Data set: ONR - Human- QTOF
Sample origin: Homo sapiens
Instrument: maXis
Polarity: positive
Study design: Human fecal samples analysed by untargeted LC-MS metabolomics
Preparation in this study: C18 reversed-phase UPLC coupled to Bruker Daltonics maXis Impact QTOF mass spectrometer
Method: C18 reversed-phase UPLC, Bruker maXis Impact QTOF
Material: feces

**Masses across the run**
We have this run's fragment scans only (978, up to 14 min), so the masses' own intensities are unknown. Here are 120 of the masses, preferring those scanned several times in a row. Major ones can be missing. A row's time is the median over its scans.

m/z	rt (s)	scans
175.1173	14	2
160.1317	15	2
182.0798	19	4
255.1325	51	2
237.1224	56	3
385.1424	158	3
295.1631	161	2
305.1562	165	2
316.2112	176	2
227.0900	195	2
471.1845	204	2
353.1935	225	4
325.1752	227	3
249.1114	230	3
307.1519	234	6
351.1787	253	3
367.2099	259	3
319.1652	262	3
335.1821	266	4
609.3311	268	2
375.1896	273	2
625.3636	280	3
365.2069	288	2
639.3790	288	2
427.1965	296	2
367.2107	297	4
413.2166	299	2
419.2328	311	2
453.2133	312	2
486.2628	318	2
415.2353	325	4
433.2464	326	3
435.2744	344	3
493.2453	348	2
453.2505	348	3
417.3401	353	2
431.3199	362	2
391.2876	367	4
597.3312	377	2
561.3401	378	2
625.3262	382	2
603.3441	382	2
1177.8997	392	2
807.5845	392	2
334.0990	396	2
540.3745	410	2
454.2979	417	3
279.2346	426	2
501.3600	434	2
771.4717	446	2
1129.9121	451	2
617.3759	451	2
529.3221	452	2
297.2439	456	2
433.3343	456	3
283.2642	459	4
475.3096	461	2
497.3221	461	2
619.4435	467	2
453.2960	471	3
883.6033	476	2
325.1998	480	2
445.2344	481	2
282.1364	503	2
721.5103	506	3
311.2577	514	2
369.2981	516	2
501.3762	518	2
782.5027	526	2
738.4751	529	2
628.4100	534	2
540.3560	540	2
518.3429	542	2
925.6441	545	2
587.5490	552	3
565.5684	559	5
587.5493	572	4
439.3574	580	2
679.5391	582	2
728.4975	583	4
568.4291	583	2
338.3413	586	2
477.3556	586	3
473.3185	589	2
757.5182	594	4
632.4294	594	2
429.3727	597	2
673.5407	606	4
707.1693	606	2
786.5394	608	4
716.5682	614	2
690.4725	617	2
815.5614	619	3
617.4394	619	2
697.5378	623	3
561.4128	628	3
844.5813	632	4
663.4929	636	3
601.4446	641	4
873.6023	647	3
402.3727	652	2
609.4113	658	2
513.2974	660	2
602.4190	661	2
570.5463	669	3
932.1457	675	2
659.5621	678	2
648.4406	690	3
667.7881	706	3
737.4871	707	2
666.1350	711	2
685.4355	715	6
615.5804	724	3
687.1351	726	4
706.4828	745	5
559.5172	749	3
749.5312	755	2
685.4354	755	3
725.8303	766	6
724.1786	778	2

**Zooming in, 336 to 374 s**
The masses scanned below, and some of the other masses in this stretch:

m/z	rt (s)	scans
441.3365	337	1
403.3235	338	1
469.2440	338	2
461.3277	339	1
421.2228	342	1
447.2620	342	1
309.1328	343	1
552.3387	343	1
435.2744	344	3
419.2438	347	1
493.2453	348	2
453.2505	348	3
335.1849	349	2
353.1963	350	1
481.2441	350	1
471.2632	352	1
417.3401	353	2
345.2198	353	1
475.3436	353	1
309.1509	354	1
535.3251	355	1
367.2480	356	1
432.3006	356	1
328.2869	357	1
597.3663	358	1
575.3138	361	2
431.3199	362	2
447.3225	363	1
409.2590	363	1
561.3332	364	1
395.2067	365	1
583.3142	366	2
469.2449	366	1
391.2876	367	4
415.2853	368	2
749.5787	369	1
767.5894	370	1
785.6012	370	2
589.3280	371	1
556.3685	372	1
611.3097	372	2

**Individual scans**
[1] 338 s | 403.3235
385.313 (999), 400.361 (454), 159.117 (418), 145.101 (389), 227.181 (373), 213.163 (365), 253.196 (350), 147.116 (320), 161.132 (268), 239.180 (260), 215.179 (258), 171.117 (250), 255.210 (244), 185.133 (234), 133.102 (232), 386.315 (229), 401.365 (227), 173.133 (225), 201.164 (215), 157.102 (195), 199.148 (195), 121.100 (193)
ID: C26H43O3+; most likely C26H46O5 as [M+H-2H2O]+. No structure assigned.
Ranked candidates for C26H46O5 [M+H-2H2O]+: CC(CCC(O)CCO)C1CCC2C3C(O)CC4CC(O)CCC4(C)C3CC(O)C12C: 15%; CC(CCCC(O)CO)C1CCC2C3C(O)CC4CC(O)CCC4(C)C3CC(O)C12C (in silico): 13%; CC(O)C(O)CCC(C)C1CCC2C3C(O)CC4CC(O)CCC4(C)C3CC(O)C12C: 9%; not listed: 63%
Peak formulas, by exact mass: 121.100 C9H13+; 133.102 C10H13+; 145.101 C11H13+; 147.116 C11H15+; 157.102 C12H13+; 159.117 C12H15+; 161.132 C12H17+; 171.117 C13H15+; 173.133 C13H17+; 185.133 C14H17+; 199.148 C15H19+; 201.164 C15H21+; 213.163 C16H21+; 215.179 C16H23+; 227.181 C17H23+; 255.210 C19H27+; 385.313 C26H41O2+ loss of H2O

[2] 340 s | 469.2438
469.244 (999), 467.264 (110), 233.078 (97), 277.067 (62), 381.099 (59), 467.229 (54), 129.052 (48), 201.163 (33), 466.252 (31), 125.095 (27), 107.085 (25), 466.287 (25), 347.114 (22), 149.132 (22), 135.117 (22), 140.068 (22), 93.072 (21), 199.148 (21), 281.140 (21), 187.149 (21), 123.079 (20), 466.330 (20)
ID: The ion is C22H38NaO9+. A better scan would help confirm this.
Peak formulas, by exact mass: 107.085 C8H11+; 129.052 C4H10NaO3+; 135.117 C10H15+; 149.132 C11H17+; 187.149 C14H19+; 199.148 C15H19+; 201.163 C15H21+; 281.140 C15H21O5+; 469.244 C22H38NaO9+ precursor

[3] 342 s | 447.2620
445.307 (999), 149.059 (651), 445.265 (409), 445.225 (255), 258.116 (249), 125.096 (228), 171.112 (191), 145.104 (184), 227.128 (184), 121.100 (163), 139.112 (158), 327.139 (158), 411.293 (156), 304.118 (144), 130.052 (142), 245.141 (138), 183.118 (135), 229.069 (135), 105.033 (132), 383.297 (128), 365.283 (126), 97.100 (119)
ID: Ion formula probably C22H39O9+. A better scan would help confirm this.

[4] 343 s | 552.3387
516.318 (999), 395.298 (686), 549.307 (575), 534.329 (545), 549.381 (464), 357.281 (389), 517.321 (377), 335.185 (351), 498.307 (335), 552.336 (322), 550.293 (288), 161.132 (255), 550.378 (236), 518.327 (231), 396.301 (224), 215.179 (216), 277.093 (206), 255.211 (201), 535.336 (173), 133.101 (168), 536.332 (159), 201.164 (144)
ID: Ion formula probably C30H50NO6S+.
Peak formulas, by exact mass: 133.101 C10H13+; 161.132 C12H17+; 201.164 C15H21+; 215.179 C16H23+; 395.298 C24H43O2S+; 498.307 C30H44NO3S+ loss of 3 H2O; 516.318 C30H46NO4S+ loss of 2 H2O; 552.336 C30H50NO6S+ precursor

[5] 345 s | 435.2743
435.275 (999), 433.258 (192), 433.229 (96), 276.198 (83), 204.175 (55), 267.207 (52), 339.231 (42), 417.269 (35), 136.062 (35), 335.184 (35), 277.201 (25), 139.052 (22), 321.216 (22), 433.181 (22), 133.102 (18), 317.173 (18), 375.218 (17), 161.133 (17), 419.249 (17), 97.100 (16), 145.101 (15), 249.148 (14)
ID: Ion formula probably C23H40NaO6+. A better scan would help confirm this.

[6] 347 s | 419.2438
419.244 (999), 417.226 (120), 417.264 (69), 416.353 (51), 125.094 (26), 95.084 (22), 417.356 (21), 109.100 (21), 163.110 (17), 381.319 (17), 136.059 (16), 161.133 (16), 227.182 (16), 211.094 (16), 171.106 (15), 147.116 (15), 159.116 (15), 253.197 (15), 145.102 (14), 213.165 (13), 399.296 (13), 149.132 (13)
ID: Ion formula probably C24H35O6+. A better scan would help confirm this.

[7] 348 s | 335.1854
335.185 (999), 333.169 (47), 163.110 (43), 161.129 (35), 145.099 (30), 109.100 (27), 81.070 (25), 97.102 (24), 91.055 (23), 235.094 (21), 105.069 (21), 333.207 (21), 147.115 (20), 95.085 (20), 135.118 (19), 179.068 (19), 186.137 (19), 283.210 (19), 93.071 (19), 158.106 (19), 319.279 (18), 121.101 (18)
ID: Ion formula probably C17H28NaO5+. A better scan would help confirm this.
Peak formulas, by exact mass: 81.070 C6H9+; 91.055 C7H7+; 93.071 C7H9+; 97.102 C7H13+; 105.069 C8H9+; 121.101 C9H13+; 135.118 C10H15+; 235.094 C11H16NaO4+; 335.185 C17H28NaO5+ precursor

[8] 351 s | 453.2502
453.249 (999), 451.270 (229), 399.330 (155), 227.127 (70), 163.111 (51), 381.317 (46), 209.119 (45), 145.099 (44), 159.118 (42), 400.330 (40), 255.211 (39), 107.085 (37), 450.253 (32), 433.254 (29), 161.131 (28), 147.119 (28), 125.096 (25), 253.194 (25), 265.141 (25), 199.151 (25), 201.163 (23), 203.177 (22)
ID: Ion formula probably C24H37O8+. Another ion of the same compound would help confirm this.

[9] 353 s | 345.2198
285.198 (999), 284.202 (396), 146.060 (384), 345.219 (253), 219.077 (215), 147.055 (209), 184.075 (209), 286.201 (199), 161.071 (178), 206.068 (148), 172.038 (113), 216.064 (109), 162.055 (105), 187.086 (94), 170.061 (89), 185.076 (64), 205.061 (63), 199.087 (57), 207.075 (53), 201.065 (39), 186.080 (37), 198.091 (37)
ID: C20H29N2O3+; most likely C20H28N2O3 as [M+H]+. No structure assigned.
Peak formulas, by exact mass: 146.060 C9H8NO+; 147.055 C8H7N2O+; 161.071 C9H9N2O+; 162.055 C9H8NO2+; 170.061 C11H8NO+; 172.038 C10H6NO2+; 184.075 C12H10NO+; 187.086 C11H11N2O+; 199.087 C12H11N2O+; 205.061 C10H9N2O3+; 207.075 C10H11N2O3+; 216.064 C12H10NO3+; 219.077 C11H11N2O3+; 284.202 C19H26NO+ loss of CH3NO2; 285.198 C18H25N2O+ loss of C2H4O2; 345.219 C20H29N2O3+ precursor

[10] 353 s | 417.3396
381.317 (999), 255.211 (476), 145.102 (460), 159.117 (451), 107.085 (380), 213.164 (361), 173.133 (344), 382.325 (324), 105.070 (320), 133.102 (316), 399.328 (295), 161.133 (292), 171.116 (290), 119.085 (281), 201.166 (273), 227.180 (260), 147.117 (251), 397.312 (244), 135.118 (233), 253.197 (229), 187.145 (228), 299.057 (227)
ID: [M+H-2H2O]+ of C27H48O5; a weak lead is 5beta-Bufol, CC(CCCC(C)(O)CO)C1CCC2C3C(O)CC4CC(O)CCC4(C)C3CC(O)C12C or something close to it. Class: Steroids and steroid derivatives.
Peak formulas, by exact mass: 105.070 C8H9+; 107.085 C8H11+; 119.085 C9H11+; 133.102 C10H13+; 135.118 C10H15+; 145.102 C11H13+; 147.117 C11H15+; 159.117 C12H15+; 161.133 C12H17+; 171.116 C13H15+; 173.133 C13H17+; 213.164 C16H21+; 227.180 C17H23+; 255.211 C19H27+; 381.317 C27H41O+ loss of 2 H2O; 399.328 C27H43O2+ loss of H2O

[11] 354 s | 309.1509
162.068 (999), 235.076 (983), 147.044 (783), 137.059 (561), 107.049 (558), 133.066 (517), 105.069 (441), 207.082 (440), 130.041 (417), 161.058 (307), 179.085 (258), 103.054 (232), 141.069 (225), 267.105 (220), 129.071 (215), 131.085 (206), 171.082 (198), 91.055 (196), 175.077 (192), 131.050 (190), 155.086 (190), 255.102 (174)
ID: Ion formula probably C20H21O3+.
Peak formulas, by exact mass: 91.055 C7H7+; 103.054 C8H7+; 105.069 C8H9+; 107.049 C7H7O+; 129.071 C10H9+; 131.050 C9H7O+; 131.085 C10H11+; 133.066 C9H9O+; 137.059 C8H9O2+; 141.069 C11H9+; 147.044 C9H7O2+; 155.086 C12H11+; 161.058 C10H9O2+; 175.077 C11H11O2+; 179.085 C14H11+; 235.076 C16H11O2+ loss of C4H10O; 255.102 C16H15O3+ loss of C4H6

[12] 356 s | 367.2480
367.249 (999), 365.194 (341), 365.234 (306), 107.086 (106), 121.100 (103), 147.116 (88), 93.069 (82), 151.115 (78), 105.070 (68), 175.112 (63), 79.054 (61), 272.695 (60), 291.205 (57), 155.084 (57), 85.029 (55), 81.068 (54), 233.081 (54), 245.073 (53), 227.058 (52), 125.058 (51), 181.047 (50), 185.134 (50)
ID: Ion formula probably C21H35O5+. A better scan would help confirm this.

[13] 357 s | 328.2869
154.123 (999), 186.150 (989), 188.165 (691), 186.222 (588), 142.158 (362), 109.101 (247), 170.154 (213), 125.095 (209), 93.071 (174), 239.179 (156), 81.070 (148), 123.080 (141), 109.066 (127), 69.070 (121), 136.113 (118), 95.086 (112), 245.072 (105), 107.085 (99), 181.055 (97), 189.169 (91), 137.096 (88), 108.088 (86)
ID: Ion formula probably C19H38NO3+.
Ranked candidates for C19H34O3 [M+NH4]+: S-Methoprene, COC(C)(C)CCCC(C)CC=CC(C)=CC(=O)OC(C)C: 7%; not listed: 93%
Peak formulas, by exact mass: 69.070 C5H9+; 81.070 C6H9+; 93.071 C7H9+; 95.086 C7H11+; 107.085 C8H11+; 109.066 C7H9O+; 109.101 C8H13+; 123.080 C8H11O+; 125.095 C8H13O+; 137.096 C9H13O+; 142.158 C9H20N+; 154.123 C9H16NO+; 170.154 C10H20NO+; 186.150 C10H20NO2+; 186.222 C12H28N+; 188.165 C10H22NO2+

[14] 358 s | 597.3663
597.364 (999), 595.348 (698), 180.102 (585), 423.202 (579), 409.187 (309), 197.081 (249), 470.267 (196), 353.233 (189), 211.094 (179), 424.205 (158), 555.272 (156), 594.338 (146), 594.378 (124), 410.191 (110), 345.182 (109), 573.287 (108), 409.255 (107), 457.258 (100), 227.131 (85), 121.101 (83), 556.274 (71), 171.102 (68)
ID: Ion formula probably C33H49N4O6+. A better scan would help confirm this.
Peak formulas, by exact mass: 121.101 C9H13+; 171.102 C9H15O3+; 180.102 C10H14NO2+; 227.131 C13H15N4+; 409.187 C22H25N4O4+; 423.202 C23H27N4O4+; 457.258 C27H37O6+; 597.364 C33H49N4O6+ precursor

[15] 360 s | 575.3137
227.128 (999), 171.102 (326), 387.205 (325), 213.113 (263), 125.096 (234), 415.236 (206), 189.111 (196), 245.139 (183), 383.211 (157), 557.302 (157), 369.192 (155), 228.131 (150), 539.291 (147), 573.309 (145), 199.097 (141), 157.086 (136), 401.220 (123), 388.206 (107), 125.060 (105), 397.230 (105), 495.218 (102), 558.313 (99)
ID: Ion formula probably C28H47O12+.
Peak formulas, by exact mass: 125.060 C7H9O2+; 125.096 C8H13O+; 157.086 C8H13O3+; 171.102 C9H15O3+; 189.111 C9H17O4+; 199.097 C10H15O4+; 213.113 C11H17O4+; 227.128 C12H19O4+; 245.139 C12H21O5+; 369.192 C19H29O7+; 401.220 C20H33O8+; 495.218 C25H35O10+

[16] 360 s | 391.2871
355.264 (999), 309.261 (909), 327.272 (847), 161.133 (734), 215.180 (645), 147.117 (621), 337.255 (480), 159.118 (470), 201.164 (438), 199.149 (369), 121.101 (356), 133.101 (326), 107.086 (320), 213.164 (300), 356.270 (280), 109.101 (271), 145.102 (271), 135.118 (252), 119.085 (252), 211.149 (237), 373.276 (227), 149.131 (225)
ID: C24H39O4+; most likely C24H38O4 as [M+H]+. No structure assigned.
Peak formulas, by exact mass: 107.086 C8H11+; 109.101 C8H13+; 119.085 C9H11+; 121.101 C9H13+; 133.101 C10H13+; 135.118 C10H15+; 145.102 C11H13+; 147.117 C11H15+; 149.131 C11H17+; 159.118 C12H15+; 161.133 C12H17+; 199.149 C15H19+; 201.164 C15H21+; 211.149 C16H19+; 213.164 C16H21+; 215.180 C16H23+; 337.255 C24H33O+ loss of 3 H2O; 355.264 C24H35O2+ loss of 2 H2O; 373.276 C24H37O3+ loss of H2O

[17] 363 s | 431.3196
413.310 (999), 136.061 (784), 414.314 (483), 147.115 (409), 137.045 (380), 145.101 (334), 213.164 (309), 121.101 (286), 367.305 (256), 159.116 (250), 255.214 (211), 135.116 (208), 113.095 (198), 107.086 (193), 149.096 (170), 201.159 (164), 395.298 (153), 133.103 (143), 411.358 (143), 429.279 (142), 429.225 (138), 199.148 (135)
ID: Ion formula probably C27H43O4+.
Peak formulas, by exact mass: 107.086 C8H11+; 113.095 C7H13O+; 121.101 C9H13+; 135.116 C10H15+; 145.101 C11H13+; 147.115 C11H15+; 149.096 C10H13O+; 159.116 C12H15+; 199.148 C15H19+; 213.164 C16H21+

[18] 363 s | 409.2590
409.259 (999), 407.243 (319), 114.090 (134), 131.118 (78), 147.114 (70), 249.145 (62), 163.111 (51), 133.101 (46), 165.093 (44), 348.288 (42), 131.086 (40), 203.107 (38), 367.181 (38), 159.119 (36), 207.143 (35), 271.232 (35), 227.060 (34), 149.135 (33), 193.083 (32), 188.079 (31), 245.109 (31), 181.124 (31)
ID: Ion formula probably C21H38NaO6+. A better scan would help confirm this.

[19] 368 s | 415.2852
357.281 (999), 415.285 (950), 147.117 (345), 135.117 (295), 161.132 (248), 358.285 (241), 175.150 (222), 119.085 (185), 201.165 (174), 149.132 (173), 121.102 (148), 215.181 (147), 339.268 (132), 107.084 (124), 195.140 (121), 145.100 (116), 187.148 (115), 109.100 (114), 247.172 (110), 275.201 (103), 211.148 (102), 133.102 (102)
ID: [M+Na]+ of C24H40O4; probably ChenoDeoxyCholic acid, CC(CCC(=O)O)C1CCC2C3C(O)CC4CC(O)CCC4(C)C3CCC12C or a near isomer. A better scan would help confirm this.
Peak formulas, by exact mass: 109.100 C8H13+; 119.085 C9H11+; 121.102 C9H13+; 133.102 C10H13+; 135.117 C10H15+; 145.100 C11H13+; 147.117 C11H15+; 149.132 C11H17+; 161.132 C12H17+; 187.148 C14H19+; 201.165 C15H21+; 211.148 C16H19+; 215.181 C16H23+; 275.201 C18H27O2+; 357.281 C24H37O2+

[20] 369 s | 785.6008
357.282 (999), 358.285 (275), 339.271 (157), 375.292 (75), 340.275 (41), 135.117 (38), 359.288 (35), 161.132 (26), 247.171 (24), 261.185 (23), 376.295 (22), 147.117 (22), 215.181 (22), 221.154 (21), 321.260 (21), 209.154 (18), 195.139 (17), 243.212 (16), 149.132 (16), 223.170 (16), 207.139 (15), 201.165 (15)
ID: Elutes with scan 19, and the two masses fit one molecule, C24H40O4, as [M+Na]+ there and [2M+H]+ here. So this ion is probably C48H81O8+.

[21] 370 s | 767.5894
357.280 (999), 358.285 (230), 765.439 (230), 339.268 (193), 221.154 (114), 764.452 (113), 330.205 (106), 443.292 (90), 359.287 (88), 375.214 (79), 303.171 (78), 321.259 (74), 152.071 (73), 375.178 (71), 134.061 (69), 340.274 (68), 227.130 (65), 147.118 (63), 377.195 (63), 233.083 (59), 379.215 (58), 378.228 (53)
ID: Ion formula probably C48H79O7+.
Peak formulas, by exact mass: 147.118 C11H15+; 221.154 C14H21O2+; 227.130 C12H19O4+; 303.171 C22H23O+; 339.268 C24H35O+; 357.280 C24H37O2+; 375.178 C21H27O6+; 375.214 C22H31O5+; 377.195 C21H29O6+

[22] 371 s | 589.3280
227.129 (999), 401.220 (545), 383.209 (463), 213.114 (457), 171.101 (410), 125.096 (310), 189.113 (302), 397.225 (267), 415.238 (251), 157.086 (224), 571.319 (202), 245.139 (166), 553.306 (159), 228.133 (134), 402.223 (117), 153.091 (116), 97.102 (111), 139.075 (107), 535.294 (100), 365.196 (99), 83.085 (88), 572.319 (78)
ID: Ion formula probably C29H49O12+.
Peak formulas, by exact mass: 83.085 C6H11+; 97.102 C7H13+; 125.096 C8H13O+; 139.075 C8H11O2+; 153.091 C9H13O2+; 157.086 C8H13O3+; 171.101 C9H15O3+; 189.113 C9H17O4+; 213.114 C11H17O4+; 227.129 C12H19O4+; 245.139 C12H21O5+; 365.196 C20H29O6+; 383.209 C20H31O7+; 535.294 C29H43O9+ loss of 3 H2O

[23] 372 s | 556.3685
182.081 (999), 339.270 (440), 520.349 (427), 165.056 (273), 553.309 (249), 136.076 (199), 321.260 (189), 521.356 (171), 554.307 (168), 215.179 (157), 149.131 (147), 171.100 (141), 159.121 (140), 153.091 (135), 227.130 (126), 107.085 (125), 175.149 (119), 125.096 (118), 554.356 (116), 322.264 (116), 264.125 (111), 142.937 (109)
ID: [M+H]+ of C33H49NO6; probably Tyr-DCA, CC(CCC(=O)NC(Cc1ccc(O)cc1)C(=O)O)C1CCC2C3CCC4CC(O)CCC4(C)C3CC(O)C12C or a near isomer.
Ranked candidates for C33H49NO6 [M+H]+: Tyr-DCA, CC(CCC(=O)NC(Cc1ccc(O)cc1)C(=O)O)C1CCC2C3CCC4CC(O)CCC4(C)C3CC(O)C12C: 9%; Tyr-CDCA, CC(CCC(=O)NC(Cc1ccc(O)cc1)C(=O)O)C1CCC2C3C(O)CC4CC(O)CCC4(C)C3CCC12C: 9%; not listed: 82%
Peak formulas, by exact mass: 107.085 C8H11+; 125.096 C8H13O+; 136.076 C8H10NO+; 149.131 C11H17+; 153.091 C9H13O2+; 171.100 C9H15O3+; 175.149 C13H19+; 182.081 C9H12NO3+; 215.179 C16H23+; 339.270 C24H35O+

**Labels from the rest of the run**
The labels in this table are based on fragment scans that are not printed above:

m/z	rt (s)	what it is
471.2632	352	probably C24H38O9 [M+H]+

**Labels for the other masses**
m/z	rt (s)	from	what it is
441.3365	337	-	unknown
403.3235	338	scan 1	probably C26H46O5 [M+H-2H2O]+
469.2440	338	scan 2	probably C22H38NaO9+
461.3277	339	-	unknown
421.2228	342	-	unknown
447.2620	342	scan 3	tentatively C22H39O9+
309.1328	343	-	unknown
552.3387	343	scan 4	tentatively C30H50NO6S+
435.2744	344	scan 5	tentatively C23H40NaO6+
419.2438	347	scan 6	tentatively C24H35O6+
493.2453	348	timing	probably [M+Na]+ of the molecule that gives 471.2632 (C24H38O9)
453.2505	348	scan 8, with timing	probably [M+H-H2O]+ of the molecule that gives 471.2632 (C24H38O9)
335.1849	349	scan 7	tentatively C17H28NaO5+
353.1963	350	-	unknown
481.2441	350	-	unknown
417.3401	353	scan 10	tentatively 5beta-Bufol or an isomer, C27H48O5 [M+H-2H2O]+
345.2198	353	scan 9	probably C20H28N2O3 [M+H]+
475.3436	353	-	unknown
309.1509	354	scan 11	tentatively C20H21O3+
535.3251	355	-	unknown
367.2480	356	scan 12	tentatively C21H35O5+
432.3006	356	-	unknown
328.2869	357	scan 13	tentatively C19H38NO3+
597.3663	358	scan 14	tentatively C33H49N4O6+
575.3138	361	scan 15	tentatively C28H47O12+
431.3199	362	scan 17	tentatively C27H43O4+
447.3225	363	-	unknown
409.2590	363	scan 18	tentatively C21H38NaO6+
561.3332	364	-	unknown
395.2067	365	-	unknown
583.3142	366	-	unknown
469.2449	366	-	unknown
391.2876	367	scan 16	probably C24H38O4 [M+H]+
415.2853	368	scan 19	likely ChenoDeoxyCholic acid or an isomer, C24H40O4 [M+Na]+
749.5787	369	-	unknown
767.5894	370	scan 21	tentatively C48H79O7+
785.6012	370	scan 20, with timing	probably [2M+H]+ of the molecule that gives 415.2853 (likely ChenoDeoxyCholic acid or an isomer)
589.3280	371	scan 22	tentatively C29H49O12+
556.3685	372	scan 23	likely Tyr-DCA or an isomer, C33H49NO6 [M+H]+
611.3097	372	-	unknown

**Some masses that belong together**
- At 352 s, 3 masses probably come from one molecule, C24H38O9: 471.2632 [M+H]+, 493.2453 [M+Na]+ and 453.2505 [M+H-H2O]+.
- At 368 s, 2 masses probably come from one molecule, likely ChenoDeoxyCholic acid or an isomer (C24H40O4): 415.2853 [M+Na]+ and 785.6012 [2M+H]+.